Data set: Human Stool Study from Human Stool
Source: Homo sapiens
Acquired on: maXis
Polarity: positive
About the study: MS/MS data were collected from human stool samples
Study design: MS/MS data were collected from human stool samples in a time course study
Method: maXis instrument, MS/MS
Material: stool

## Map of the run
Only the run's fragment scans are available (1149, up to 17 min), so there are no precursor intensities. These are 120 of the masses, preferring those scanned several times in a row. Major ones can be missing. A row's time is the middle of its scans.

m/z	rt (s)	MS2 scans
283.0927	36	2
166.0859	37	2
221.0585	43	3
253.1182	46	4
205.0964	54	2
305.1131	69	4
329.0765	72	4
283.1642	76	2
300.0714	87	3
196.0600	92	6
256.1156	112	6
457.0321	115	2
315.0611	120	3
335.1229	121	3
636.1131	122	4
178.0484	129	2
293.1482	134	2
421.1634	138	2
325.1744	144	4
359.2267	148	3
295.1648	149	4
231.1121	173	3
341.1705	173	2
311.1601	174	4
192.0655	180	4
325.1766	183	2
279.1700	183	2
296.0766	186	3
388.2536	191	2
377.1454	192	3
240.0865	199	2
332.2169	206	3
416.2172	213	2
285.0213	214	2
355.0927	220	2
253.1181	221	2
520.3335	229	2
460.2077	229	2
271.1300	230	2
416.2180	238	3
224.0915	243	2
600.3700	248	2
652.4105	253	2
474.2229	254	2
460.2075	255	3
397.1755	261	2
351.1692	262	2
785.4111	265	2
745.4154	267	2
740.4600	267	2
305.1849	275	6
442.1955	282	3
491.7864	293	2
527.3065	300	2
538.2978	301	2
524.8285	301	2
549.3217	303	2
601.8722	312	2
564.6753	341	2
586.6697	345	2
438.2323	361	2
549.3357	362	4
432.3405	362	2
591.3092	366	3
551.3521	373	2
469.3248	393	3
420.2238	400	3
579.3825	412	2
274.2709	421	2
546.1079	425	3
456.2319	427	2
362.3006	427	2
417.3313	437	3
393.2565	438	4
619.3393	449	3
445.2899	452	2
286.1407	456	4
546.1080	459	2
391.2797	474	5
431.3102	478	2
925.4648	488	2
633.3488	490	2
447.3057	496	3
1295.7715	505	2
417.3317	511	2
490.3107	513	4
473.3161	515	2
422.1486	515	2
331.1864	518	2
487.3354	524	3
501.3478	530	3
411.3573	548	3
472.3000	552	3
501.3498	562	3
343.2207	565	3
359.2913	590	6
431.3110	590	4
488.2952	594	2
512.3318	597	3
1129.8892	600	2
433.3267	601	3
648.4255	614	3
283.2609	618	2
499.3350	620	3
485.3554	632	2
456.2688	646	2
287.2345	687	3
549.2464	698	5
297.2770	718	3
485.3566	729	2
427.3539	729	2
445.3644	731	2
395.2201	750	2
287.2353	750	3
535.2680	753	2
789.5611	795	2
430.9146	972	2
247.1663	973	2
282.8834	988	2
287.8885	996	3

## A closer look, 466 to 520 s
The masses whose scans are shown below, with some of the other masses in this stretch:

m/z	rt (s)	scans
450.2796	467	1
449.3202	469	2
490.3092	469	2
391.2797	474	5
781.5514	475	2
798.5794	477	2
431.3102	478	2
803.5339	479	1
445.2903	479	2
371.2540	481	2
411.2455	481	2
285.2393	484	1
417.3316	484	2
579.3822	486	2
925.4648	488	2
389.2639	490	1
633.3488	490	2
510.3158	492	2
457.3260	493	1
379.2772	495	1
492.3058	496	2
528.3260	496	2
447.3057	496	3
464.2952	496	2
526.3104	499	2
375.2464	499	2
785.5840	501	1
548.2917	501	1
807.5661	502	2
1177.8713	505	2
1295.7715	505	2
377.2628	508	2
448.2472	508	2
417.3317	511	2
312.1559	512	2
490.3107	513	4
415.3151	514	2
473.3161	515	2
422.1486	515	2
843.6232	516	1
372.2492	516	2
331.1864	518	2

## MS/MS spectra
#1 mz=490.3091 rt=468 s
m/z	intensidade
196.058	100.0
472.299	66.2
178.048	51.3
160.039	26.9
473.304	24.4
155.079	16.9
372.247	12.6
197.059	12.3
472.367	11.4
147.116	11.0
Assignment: Neutral losses: H2O to 472.299.

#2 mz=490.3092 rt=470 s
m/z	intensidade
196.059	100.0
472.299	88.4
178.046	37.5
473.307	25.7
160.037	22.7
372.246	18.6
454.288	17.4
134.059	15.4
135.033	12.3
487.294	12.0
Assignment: Neutral losses: H2O to 472.299, 2 H2O to 454.288.

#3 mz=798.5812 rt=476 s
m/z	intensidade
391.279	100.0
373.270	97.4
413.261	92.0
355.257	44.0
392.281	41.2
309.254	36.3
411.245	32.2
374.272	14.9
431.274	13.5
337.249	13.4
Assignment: Ion formula probably C48H80NO8+. This ion alone may not settle the call.
Peak assignments: m/z 309.254 C23H33+; m/z 337.249 C24H33O+; m/z 373.270 C24H37O3+; m/z 431.274 C33H35+

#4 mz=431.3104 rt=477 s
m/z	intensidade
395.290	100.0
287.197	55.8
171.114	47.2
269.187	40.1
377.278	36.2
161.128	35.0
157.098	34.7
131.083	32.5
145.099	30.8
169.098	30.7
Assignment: Ion formula probably C27H43O4+. This scan alone may not settle the call. Some main peaks are unassigned, so the spectrum may be mixed.

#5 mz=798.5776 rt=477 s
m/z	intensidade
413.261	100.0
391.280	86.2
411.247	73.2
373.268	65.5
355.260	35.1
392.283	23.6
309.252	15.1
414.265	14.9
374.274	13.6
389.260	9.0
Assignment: Ion formula probably C48H80NO8+. This ion alone may not settle the call.
Peak assignments: m/z 355.260 C24H35O2+; m/z 391.280 C24H39O4+

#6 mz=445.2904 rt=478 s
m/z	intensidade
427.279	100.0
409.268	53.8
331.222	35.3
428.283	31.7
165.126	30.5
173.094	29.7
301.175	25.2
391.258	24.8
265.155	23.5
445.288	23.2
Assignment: The ion is C27H41O5+. This scan alone may not settle the call. Some main peaks are unassigned, so the spectrum may be mixed.

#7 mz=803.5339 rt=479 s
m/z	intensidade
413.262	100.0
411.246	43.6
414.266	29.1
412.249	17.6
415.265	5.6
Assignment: The ion is C48H76NaO8+.
Peak assignments: m/z 411.246 C24H36NaO4+; m/z 413.262 C24H38NaO4+

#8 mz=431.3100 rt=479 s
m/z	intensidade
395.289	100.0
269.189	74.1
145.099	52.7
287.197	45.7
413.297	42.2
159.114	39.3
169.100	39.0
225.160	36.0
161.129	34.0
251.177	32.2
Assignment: The ion is C27H43O4+. This scan alone may not settle the call. Some main peaks are unassigned, so the spectrum may be mixed.

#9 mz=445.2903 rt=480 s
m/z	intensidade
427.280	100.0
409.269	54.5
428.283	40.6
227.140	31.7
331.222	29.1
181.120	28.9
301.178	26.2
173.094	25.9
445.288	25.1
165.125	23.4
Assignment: The ion is C27H41O5+. This scan alone may not settle the call. Some main peaks are unassigned, so the spectrum may be mixed.

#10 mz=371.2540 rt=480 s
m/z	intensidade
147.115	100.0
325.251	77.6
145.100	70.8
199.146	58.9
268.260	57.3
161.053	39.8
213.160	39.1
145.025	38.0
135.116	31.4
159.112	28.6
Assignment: The ion is C24H35O3+. This scan alone may not settle the call. Some main peaks are unassigned, so the spectrum may be mixed.

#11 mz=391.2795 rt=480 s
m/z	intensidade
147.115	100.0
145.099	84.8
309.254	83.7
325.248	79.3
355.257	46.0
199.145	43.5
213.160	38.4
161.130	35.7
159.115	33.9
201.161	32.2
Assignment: Ion formula probably C24H39O4+. This scan alone may not settle the call. Some main peaks are unassigned, so the spectrum may be mixed.

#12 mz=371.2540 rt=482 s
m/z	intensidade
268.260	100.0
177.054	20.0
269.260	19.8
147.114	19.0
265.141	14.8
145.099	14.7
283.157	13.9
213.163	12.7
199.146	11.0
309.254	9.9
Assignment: The ion is C24H35O3+. This scan alone may not settle the call. Some main peaks are unassigned, so the spectrum may be mixed.

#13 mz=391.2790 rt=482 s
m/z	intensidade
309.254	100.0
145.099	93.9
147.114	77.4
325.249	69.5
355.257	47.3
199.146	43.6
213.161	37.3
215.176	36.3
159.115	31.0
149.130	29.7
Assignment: The ion is C24H39O4+. This scan alone may not settle the call. Some main peaks are unassigned, so the spectrum may be mixed.

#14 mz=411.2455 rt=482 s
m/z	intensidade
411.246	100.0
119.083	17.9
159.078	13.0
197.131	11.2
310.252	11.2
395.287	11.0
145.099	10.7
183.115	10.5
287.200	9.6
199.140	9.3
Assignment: [M+Na]+ of C24H36O4; best candidate, uncertain: 3,12-Diketocholanic acid, CC(CCC(=O)O)C1CCC2C3CCC4CC(=O)CCC4(C)C3CC(=O)C12C. This ion alone may not settle the call.
Peak assignments: m/z 159.078 C9H12NaO+; m/z 411.246 precursor

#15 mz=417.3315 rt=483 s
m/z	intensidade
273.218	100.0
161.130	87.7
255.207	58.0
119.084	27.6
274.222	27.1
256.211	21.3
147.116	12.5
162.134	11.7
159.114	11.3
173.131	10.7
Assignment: Formula candidates: C22H45N2O5+ 0.27.

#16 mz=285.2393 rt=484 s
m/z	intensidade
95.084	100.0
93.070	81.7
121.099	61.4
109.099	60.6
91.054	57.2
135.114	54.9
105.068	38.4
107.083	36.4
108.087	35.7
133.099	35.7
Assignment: Ion formula probably C17H33O3+. This scan alone may not settle the call. Some main peaks are unassigned, so the spectrum may be mixed.

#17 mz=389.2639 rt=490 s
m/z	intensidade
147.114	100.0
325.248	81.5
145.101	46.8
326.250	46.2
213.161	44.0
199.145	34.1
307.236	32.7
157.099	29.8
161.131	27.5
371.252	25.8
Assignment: Ion formula probably C24H37O4+. This scan alone may not settle the call. Some main peaks are unassigned, so the spectrum may be mixed.

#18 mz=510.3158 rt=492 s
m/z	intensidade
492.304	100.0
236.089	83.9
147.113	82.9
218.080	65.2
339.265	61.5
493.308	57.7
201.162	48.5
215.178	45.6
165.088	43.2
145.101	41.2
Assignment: Formula candidates: C26H44N3O7+ 0.45. Neutral losses: H2O to 492.304.

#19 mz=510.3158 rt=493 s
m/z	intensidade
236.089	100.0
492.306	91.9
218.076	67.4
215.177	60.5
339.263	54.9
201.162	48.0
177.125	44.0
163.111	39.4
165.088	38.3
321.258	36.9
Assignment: Ion formula probably C31H44NO5+.
Peak assignments: m/z 163.111 C11H15O+; m/z 201.162 C15H21+; m/z 236.089 C12H14NO4+; m/z 321.258 C24H33+; m/z 492.306 C31H42NO4+
Candidates for C31H45NO6 [M+H-H2O]+, with the chance of each: CC(CCC(=O)Nc1ccc(O)c(C(=O)O)c1)C1CCC2C3CCC4CC(O)CCC4(C)C3CC(O)C12C (in silico), p=20%; none of these, p=80%

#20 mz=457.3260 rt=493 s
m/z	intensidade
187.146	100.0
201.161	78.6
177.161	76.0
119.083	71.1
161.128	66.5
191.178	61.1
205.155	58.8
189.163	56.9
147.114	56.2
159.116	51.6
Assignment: Ion formula probably C29H45O4+. This scan alone may not settle the call. Some main peaks are unassigned, so the spectrum may be mixed.

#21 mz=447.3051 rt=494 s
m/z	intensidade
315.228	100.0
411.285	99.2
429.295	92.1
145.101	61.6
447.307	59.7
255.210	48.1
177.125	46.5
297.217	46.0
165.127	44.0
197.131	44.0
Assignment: Ion formula probably C27H43O5+. This scan alone may not settle the call. Some main peaks are unassigned, so the spectrum may be mixed.

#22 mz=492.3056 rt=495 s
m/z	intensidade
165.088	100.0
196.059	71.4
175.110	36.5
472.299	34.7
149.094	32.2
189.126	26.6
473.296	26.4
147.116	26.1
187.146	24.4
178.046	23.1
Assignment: Neutral losses: HF to 472.299.

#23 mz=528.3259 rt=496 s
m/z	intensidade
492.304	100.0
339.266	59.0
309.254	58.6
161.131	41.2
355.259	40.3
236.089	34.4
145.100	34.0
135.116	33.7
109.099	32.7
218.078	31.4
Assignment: Likely formula C31H45NO6 ([M+H]+, ion C31H46NO6+). Class: Steroids and steroid derivatives. This scan alone may not settle the call.
Peak assignments: m/z 135.116 C10H15+; m/z 145.100 C11H13+; m/z 161.131 C12H17+; m/z 236.089 C12H14NO4+; m/z 309.254 C23H33+; m/z 339.266 C24H35O+
Candidates for C31H45NO6 [M+H]+, with the chance of each: CC(CCC(=O)Nc1ccc(O)c(C(=O)O)c1)C1CCC2C3CCC4CC(O)CCC4(C)C3CC(O)C12C (in silico), p=12%; CC(CCC(=O)Nc1ccc(O)c(C(=O)O)c1)C1CCC2C3C(O)CC4CC(O)CCC4(C)C3CCC12C, p=5%; none of these, p=83%

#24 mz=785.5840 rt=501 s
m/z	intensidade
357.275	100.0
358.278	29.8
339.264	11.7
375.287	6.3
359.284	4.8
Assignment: The ion is C48H81O8+. This scan alone may not settle the call.
Peak assignments: m/z 357.275 C24H37O2+; m/z 375.287 C24H39O3+

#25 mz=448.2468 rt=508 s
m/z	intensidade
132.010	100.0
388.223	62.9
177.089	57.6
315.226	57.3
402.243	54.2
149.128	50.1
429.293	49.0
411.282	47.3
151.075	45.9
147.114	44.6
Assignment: Neutral losses: CH2O2 to 402.243, C2H4O2 to 388.223.

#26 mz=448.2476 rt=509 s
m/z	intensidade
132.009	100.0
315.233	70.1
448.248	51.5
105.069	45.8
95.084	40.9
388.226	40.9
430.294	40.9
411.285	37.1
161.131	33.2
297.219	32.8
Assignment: Neutral losses: C2H4O2 to 388.226.

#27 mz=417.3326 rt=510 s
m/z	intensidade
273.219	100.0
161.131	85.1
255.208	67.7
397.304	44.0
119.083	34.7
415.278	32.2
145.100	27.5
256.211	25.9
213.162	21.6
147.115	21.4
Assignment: Ion formula probably C27H45O3+. This scan alone may not settle the call.
Peak assignments: m/z 145.100 C11H13+; m/z 161.131 C12H17+; m/z 213.162 C16H21+; m/z 255.208 C19H27+; m/z 273.219 C19H29O+
Candidates for C27H44O3 [M+H]+, with the chance of each: Calcitriol, C=C1C(=CC=C2CCCC3(C)C2CCC3C(C)CCCC(C)(C)O)CC(O)CC1O, p=16%; none of these, p=84%

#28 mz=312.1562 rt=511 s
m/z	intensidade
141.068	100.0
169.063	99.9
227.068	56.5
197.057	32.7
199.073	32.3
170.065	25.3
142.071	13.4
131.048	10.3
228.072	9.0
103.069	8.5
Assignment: The ion is C19H22NO3+. This scan alone may not settle the call. Some main peaks are unassigned, so the spectrum may be mixed.

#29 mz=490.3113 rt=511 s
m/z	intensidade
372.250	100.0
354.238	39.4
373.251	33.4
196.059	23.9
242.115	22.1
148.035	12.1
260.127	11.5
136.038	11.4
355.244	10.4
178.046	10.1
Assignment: Likely formula C28H43NO6 ([M+H]+, ion C28H44NO6+). This scan alone may not settle the call.
Peak assignments: m/z 136.038 C7H6NO2+; m/z 196.059 C9H10NO4+; m/z 260.127 C15H18NO3+

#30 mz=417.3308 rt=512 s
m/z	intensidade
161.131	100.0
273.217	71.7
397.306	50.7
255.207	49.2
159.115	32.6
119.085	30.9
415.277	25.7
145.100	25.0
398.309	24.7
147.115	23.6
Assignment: Ion formula probably C27H45O3+. This scan alone may not settle the call. Some main peaks are unassigned, so the spectrum may be mixed.

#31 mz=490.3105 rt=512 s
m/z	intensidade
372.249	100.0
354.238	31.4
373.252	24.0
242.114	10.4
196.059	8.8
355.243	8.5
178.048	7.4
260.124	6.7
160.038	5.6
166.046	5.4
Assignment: The ion is C28H44NO6+. This scan alone may not settle the call.
Peak assignments: m/z 160.038 C9H6NO2+; m/z 178.048 C9H8NO3+; m/z 196.059 C9H10NO4+

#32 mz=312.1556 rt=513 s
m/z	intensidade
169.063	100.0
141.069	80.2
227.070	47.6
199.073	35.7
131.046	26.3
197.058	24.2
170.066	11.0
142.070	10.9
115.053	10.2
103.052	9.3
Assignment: The ion is C19H22NO3+. Class: Benzodioxoles.
Peak assignments: m/z 103.052 C8H7+; m/z 115.053 C9H7+; m/z 141.069 C11H9+; m/z 169.063 C12H9O+; m/z 197.058 C13H9O2+; m/z 227.070 C14H11O3+

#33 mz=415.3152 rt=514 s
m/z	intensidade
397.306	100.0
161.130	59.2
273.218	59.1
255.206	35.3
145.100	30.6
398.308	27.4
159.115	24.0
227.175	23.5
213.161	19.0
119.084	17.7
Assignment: Ion formula probably C27H43O3+. This scan alone may not settle the call. Some main peaks are unassigned, so the spectrum may be mixed.

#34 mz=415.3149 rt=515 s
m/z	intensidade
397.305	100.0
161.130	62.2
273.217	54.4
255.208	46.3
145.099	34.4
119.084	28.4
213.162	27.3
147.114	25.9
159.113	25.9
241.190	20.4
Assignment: Formula candidates: C22H43N2O5+ 0.75. The first would be C22H42N2O5 as [M+H]+. If C22H43N2O5+: assigned ions: 397.305 C22H41N2O4+, 273.217 C14H29N2O3+, 255.208 C14H27N2O2+, 241.190 C13H25N2O2+, 161.130 C7H17N2O2+, 159.113 C7H15N2O2+, 147.114 C6H15N2O2+, 145.099 C11H13+. Neutral losses: H2O to 397.305.

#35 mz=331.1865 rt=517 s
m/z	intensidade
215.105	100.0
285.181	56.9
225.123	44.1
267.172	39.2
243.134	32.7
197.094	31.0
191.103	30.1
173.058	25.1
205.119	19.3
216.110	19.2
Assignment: Ion formula probably C20H27O4+. This scan alone may not settle the call. Some main peaks are unassigned, so the spectrum may be mixed.

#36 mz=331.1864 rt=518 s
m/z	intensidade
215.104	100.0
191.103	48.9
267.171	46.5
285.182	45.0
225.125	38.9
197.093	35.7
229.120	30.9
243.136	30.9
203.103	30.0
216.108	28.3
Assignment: Ion formula probably C20H27O4+. This scan alone may not settle the call. Some main peaks are unassigned, so the spectrum may be mixed.

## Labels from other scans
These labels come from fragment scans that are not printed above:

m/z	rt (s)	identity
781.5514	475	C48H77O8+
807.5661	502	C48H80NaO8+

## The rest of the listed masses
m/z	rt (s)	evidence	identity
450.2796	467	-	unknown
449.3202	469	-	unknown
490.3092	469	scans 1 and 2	unknown
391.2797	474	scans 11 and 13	tentatively C24H39O4+ (the spectrum may be mixed)
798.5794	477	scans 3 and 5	tentatively C48H80NO8+
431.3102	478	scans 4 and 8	tentatively C27H43O4+ (the spectrum may be mixed)
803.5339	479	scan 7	C48H76NaO8+
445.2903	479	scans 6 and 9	probably C27H41O5+ (the spectrum may be mixed)
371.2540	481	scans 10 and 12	probably C24H35O3+ (the spectrum may be mixed)
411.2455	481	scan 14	tentatively 3,12-Diketocholanic acid, C24H36O4 [M+Na]+
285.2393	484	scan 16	tentatively C17H33O3+ (the spectrum may be mixed)
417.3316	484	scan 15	unknown
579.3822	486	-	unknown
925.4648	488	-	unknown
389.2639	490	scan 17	tentatively C24H37O4+ (the spectrum may be mixed)
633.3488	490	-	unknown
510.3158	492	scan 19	tentatively C31H44NO5+
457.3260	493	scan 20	tentatively C29H45O4+ (the spectrum may be mixed)
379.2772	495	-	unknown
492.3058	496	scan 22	unknown
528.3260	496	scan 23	probably C31H45NO6 [M+H]+
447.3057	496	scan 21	tentatively C27H43O5+ (the spectrum may be mixed)
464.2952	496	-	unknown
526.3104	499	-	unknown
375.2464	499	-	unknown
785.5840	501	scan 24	probably C48H81O8+
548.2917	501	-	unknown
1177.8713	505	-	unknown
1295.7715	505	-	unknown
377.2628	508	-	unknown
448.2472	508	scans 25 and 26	unknown
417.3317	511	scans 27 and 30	tentatively C27H45O3+
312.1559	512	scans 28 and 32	probably C19H22NO3+ (the spectrum may be mixed)
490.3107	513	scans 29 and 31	probably C28H43NO6 [M+H]+
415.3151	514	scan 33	tentatively C27H43O3+ (the spectrum may be mixed)
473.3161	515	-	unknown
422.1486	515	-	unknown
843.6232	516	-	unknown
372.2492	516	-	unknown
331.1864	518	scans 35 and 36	tentatively C20H27O4+ (the spectrum may be mixed)